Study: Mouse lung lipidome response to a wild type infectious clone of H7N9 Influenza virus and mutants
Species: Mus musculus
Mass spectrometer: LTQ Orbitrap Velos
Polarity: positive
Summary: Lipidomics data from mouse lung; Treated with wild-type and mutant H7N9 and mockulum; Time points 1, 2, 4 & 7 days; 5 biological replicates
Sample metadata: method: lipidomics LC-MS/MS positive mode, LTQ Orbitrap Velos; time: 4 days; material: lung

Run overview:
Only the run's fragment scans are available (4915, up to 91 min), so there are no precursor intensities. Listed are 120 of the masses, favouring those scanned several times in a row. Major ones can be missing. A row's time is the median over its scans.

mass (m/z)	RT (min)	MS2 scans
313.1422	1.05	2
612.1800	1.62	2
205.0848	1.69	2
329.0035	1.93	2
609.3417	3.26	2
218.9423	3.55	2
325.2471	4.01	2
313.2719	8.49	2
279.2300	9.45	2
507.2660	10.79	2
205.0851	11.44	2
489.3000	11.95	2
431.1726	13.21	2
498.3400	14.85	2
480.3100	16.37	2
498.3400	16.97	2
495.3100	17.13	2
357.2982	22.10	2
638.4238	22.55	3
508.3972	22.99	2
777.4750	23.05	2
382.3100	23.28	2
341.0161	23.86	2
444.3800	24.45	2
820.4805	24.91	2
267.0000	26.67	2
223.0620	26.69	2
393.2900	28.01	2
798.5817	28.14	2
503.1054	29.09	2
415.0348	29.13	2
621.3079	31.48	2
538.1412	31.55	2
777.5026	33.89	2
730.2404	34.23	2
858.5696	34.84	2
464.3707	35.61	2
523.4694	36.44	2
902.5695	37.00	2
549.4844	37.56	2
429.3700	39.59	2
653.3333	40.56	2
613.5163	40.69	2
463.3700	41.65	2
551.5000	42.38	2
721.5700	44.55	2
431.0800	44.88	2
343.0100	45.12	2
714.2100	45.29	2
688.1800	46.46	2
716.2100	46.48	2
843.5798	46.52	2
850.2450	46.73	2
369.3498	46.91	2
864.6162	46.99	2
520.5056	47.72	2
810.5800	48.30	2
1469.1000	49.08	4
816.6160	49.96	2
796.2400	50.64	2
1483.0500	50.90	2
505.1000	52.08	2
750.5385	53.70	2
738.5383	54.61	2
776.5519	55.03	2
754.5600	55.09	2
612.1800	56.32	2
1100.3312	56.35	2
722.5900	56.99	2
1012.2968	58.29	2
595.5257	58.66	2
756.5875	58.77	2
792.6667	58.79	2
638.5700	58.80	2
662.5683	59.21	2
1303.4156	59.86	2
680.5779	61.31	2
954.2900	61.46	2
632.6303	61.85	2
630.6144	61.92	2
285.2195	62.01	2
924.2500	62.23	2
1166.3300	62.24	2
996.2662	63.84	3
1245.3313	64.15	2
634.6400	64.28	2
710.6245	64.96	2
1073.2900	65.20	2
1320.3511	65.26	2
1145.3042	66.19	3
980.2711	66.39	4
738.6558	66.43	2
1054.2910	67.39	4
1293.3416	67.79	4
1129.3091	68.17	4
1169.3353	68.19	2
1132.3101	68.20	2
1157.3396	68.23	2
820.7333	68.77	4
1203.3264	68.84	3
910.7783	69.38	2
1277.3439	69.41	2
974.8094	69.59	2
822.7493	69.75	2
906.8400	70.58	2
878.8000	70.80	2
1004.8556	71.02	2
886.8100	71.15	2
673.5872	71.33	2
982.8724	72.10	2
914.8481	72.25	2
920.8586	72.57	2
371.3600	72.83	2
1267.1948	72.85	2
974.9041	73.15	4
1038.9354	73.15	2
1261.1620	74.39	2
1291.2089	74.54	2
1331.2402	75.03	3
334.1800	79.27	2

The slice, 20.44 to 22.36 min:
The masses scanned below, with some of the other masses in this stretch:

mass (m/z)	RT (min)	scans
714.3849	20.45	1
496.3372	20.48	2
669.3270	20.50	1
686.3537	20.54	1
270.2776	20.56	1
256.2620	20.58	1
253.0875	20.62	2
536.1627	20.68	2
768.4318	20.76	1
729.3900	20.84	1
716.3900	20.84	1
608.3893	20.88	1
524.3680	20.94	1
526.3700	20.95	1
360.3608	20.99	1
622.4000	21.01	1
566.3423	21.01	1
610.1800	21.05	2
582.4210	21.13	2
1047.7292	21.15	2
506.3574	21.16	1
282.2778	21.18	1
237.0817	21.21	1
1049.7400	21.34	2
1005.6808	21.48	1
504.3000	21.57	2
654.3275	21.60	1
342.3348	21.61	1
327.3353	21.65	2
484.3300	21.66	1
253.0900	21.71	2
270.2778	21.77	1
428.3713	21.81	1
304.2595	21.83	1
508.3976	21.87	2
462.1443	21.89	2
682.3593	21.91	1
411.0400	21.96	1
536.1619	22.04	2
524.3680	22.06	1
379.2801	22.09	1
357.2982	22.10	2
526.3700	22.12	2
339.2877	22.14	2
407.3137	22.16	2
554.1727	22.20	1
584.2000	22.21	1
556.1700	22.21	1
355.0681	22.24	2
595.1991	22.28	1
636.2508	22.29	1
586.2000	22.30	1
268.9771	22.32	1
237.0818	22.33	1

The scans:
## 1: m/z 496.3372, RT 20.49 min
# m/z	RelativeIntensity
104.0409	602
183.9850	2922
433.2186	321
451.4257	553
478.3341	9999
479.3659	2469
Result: Tentative composition C24H51NO7P+. Possibly formed in the source. Some main peaks are unassigned, so the spectrum may be mixed.

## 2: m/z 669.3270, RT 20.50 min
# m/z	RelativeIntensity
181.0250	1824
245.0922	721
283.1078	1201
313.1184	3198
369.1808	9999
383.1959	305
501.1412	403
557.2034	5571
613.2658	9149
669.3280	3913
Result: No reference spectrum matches. Candidate ion formulas, none certain: C41H46N2NaO5+ 0.14. Neutral losses: C4H8 to 613.2658.

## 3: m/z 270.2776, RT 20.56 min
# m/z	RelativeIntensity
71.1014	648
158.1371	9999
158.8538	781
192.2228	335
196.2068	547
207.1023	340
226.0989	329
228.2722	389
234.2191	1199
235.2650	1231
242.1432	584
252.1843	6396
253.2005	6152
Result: Tentative composition C17H36NO+. Some main peaks are unassigned, so the spectrum may be mixed.

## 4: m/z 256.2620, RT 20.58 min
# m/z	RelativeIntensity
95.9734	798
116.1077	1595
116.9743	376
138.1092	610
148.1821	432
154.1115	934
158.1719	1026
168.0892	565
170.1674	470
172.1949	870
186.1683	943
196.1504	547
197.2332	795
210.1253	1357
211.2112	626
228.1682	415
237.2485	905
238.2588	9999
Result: Tentative composition C16H34NO+. Some main peaks are unassigned, so the spectrum may be mixed.

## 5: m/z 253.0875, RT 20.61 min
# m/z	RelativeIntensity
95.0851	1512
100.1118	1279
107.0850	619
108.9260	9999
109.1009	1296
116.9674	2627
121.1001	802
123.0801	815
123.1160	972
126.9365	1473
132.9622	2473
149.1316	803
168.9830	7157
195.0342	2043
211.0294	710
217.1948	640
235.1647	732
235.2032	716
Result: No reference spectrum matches. No formula scored well. Fragments with one fitting formula: 149.1316 C11H17+, 123.1160 C9H15+, 123.0801 C8H11O+, 121.1001 C9H13+, 109.1009 C8H13+, 107.0850 C8H11+, 95.0851 C7H11+.

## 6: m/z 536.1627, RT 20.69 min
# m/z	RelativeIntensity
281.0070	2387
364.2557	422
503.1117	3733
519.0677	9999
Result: Likely siloxane background ion. A better scan would help confirm this.

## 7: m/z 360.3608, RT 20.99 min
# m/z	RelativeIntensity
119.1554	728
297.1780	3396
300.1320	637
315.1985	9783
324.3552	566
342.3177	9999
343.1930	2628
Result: Tentative composition C25H46N+.

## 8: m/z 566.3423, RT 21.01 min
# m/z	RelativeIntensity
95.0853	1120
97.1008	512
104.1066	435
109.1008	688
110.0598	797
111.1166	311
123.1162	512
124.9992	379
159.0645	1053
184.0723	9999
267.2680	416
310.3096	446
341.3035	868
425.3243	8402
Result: The ion is C27H53NO9P+. Class: Glycerophospholipids.
Annotated peaks: 95.0853: C7H11+; 97.1008: C7H13+; 104.1066: C5H14NO+; 109.1008: C8H13+; 110.0598: C6H8NO+; 123.1162: C9H15+; 159.0645: C7H11O4+; 184.0723: C5H15NO4P+; 267.2680: C18H35O+; 310.3096: C20H40NO+; 341.3035: C21H41O3+; 425.3243: C25H45O5+

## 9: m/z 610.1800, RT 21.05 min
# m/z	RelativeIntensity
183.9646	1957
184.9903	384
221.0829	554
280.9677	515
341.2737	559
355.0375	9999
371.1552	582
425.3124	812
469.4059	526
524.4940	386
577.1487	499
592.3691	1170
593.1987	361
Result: Likely siloxane background ion. A better scan would help confirm this.

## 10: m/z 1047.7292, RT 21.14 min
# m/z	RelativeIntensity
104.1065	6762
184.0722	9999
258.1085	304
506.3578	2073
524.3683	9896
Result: The ion is C52H109N2O14P2+. Class: Glycerophospholipids.
Annotated peaks: 104.1065: C5H14NO+; 184.0722: C5H15NO4P+; 506.3578: C26H53NO6P+

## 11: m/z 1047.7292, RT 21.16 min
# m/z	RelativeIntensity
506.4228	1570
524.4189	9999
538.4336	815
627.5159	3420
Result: The ion is C52H109N2O14P2+. A better scan would help confirm this. Some main peaks are unassigned, so the spectrum may be mixed.

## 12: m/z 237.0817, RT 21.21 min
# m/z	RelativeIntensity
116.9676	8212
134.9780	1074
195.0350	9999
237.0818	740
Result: Likely inorganic or metal-containing ion.

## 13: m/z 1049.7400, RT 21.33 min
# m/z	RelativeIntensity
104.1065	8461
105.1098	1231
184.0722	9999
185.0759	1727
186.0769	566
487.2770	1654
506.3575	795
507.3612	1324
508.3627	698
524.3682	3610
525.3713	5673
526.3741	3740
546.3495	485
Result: Tentative composition C52H109N2O14P2+. What was isolated is the M+2 isotope of that ion.

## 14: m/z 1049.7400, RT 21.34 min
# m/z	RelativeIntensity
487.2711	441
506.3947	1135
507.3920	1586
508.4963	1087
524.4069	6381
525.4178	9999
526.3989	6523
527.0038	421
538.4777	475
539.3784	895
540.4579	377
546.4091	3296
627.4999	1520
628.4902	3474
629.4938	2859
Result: Tentative composition C52H109N2O14P2+. What was isolated is the M+2 isotope of that ion.

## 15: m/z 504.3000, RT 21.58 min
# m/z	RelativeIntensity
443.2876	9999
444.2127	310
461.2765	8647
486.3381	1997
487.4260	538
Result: The ion is C23H48NNaO7P+. A better scan would help confirm this. Some main peaks are unassigned, so the spectrum may be mixed.

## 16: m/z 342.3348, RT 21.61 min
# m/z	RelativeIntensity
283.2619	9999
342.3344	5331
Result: The ion is C21H44NO2+. Class: Organonitrogen compounds.
Chance of each structure for C21H44NO2 [M]+: hexadecanoylcholine, CCCCCCCCCCCCCCCC(=O)OCC[N+](C)(C)C 12%; none of these 88%
Annotated peaks: 283.2619: C18H35O2+ loss of C3H9N; 342.3344: C21H44NO2+ (precursor)

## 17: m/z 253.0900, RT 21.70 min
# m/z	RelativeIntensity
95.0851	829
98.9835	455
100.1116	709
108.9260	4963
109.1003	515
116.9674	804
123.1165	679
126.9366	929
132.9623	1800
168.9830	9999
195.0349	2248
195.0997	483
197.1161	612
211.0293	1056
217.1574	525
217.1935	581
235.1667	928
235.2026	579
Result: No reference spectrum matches. No formula scored well. Fragments with one fitting formula: 123.1165 C9H15+, 109.1003 C8H13+, 95.0851 C7H11+.

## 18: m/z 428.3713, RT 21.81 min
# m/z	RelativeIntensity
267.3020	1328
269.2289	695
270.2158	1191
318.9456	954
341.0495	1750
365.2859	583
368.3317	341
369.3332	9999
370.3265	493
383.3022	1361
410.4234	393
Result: Tentative composition C25H50NO4+.
Annotated peaks: 369.3332: C23H45O3+ loss of C2H5NO

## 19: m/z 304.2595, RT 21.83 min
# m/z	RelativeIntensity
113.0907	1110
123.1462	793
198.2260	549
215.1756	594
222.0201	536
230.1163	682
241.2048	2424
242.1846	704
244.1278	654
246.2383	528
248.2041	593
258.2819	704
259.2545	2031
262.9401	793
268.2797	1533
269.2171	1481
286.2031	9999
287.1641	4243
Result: The ion is C18H35NNaO+. Another ion of the same compound would help confirm this. Some main peaks are unassigned, so the spectrum may be mixed.

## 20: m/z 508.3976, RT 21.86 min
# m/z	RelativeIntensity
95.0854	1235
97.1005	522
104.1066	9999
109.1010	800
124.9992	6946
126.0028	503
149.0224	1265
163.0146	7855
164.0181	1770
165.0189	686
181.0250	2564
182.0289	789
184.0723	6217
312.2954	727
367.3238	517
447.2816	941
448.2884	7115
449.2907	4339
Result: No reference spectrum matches. No formula scored well. Fragments with one fitting formula: 109.1010 C8H13+, 104.1066 C5H14NO+, 97.1005 C7H13+, 95.0854 C7H11+. Often a marker: 104.1066 (choline); isomers are possible.

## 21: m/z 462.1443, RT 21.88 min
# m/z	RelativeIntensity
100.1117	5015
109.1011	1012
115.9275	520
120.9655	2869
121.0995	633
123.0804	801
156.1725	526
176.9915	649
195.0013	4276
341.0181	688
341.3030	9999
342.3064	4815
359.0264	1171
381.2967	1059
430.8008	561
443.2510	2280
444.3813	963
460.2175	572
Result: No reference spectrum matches. No formula scored well. Fragments with one fitting formula: 123.0804 C8H11O+, 109.1011 C8H13+, 100.1117 C6H14N+.

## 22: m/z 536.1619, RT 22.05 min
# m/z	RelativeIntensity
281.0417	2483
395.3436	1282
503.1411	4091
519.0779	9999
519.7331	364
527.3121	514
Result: Likely siloxane background ion. A better scan would help confirm this.

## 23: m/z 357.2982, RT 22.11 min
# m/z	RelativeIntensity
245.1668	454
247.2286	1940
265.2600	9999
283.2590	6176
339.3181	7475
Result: The ion is C21H41O4+. A better scan would help confirm this. Some main peaks are unassigned, so the spectrum may be mixed.

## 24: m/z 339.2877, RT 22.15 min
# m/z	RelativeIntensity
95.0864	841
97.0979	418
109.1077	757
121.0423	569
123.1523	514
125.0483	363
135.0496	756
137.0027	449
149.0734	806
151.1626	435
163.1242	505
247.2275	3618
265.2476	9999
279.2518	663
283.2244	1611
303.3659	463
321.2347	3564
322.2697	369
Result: The ion is C21H39O3+. A better scan would help confirm this. Some main peaks are unassigned, so the spectrum may be mixed.

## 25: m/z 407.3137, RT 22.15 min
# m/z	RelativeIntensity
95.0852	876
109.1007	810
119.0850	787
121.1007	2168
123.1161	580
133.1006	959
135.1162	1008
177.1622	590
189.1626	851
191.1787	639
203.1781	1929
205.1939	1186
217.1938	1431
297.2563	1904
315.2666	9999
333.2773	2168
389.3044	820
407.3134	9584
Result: Ion C25H43O4+, likely [M+H]+ of C25H42O4; structure open.
Annotated peaks: 95.0852: C7H11+; 109.1007: C8H13+; 119.0850: C9H11+; 121.1007: C9H13+; 123.1161: C9H15+; 133.1006: C10H13+; 135.1162: C10H15+; 177.1622: C13H21+; 189.1626: C14H21+; 191.1787: C14H23+; 203.1781: C15H23+; 205.1939: C15H25+; 217.1938: C16H25+; 297.2563: C22H33+; 315.2666: C22H35O+ loss of C3H8O3; 333.2773: C22H37O2+ loss of C3H6O2; 389.3044: C25H41O3+ loss of H2O; 407.3134: C25H43O4+ (precursor)

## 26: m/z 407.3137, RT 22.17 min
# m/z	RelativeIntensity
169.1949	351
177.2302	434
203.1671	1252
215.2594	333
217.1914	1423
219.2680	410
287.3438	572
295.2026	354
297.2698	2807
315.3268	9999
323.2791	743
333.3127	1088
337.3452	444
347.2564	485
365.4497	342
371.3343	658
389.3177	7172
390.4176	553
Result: The ion is C25H43O4+. A better scan would help confirm this. Some main peaks are unassigned, so the spectrum may be mixed.

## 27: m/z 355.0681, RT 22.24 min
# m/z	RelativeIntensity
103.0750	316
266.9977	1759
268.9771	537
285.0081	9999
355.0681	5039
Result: Likely siloxane background ion.

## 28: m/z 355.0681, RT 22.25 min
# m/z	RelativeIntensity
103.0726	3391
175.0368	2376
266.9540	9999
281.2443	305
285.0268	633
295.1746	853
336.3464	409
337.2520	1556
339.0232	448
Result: Likely siloxane background ion. A better scan would help confirm this.

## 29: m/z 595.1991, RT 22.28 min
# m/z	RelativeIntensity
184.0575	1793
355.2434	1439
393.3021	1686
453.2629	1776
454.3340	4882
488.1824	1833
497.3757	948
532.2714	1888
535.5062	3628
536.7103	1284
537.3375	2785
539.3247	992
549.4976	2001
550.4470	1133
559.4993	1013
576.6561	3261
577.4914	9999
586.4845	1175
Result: Tentative composition C28H35O14+. Some main peaks are unassigned, so the spectrum may be mixed.

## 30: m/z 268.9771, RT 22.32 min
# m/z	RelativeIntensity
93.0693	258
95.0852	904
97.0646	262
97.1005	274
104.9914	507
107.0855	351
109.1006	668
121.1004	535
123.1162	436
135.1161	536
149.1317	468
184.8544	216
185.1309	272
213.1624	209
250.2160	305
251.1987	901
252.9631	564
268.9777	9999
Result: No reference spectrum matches. No formula scored well.

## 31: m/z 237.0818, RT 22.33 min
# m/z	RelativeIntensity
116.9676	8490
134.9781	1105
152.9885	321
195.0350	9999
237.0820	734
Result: Likely inorganic or metal-containing ion.

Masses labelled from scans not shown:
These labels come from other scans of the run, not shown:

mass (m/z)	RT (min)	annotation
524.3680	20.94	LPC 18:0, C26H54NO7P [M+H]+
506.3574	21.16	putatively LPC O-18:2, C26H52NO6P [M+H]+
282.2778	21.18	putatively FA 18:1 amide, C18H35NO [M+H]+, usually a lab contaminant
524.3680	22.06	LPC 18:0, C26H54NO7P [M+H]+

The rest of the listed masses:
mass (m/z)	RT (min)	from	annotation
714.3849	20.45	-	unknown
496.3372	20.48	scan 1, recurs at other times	tentatively C24H51NO7P+ (the spectrum may be mixed) (perhaps background, or a peak's tail)
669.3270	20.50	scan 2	unknown
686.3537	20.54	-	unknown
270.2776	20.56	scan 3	tentatively C17H36NO+ (the spectrum may be mixed)
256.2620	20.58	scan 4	tentatively C16H34NO+ (the spectrum may be mixed)
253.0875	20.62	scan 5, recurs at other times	unknown (perhaps background, or a peak's tail)
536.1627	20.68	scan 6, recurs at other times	probably a siloxane background ion (perhaps background, or a peak's tail)
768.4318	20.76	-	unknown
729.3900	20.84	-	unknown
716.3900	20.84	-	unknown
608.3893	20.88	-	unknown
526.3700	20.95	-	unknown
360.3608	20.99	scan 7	tentatively C25H46N+
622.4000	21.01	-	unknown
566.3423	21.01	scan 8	C27H53NO9P+
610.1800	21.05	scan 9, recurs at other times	probably a siloxane background ion (perhaps background, or a peak's tail)
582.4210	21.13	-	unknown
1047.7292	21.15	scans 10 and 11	C52H109N2O14P2+
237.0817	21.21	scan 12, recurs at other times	probably an inorganic or metal-containing ion (perhaps background, or a peak's tail)
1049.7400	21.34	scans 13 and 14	perhaps an isotope peak of C52H109N2O14P2+
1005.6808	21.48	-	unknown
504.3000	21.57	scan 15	probably C23H48NNaO7P+ (the spectrum may be mixed)
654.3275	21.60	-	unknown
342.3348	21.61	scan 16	C21H44NO2+
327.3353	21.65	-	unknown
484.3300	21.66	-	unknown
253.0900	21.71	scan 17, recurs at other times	unknown (perhaps background, or a peak's tail)
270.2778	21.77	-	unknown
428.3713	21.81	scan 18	tentatively C25H50NO4+
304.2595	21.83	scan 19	probably C18H35NNaO+ (the spectrum may be mixed)
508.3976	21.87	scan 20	unknown
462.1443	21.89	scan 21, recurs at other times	unknown (perhaps background, or a peak's tail)
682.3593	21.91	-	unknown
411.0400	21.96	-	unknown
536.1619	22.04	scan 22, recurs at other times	probably a siloxane background ion (perhaps background, or a peak's tail)
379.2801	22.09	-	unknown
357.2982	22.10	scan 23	probably C21H41O4+ (the spectrum may be mixed)
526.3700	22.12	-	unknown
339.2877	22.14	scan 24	probably C21H39O3+ (the spectrum may be mixed)
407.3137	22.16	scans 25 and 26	probably C25H42O4 [M+H]+
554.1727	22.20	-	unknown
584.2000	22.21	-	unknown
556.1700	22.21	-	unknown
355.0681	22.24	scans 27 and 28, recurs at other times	probably a siloxane background ion (perhaps background, or a peak's tail)
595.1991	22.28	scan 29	tentatively C28H35O14+ (the spectrum may be mixed)
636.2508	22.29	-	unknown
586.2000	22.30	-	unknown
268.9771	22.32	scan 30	unknown
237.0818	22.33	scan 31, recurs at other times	probably an inorganic or metal-containing ion (perhaps background, or a peak's tail)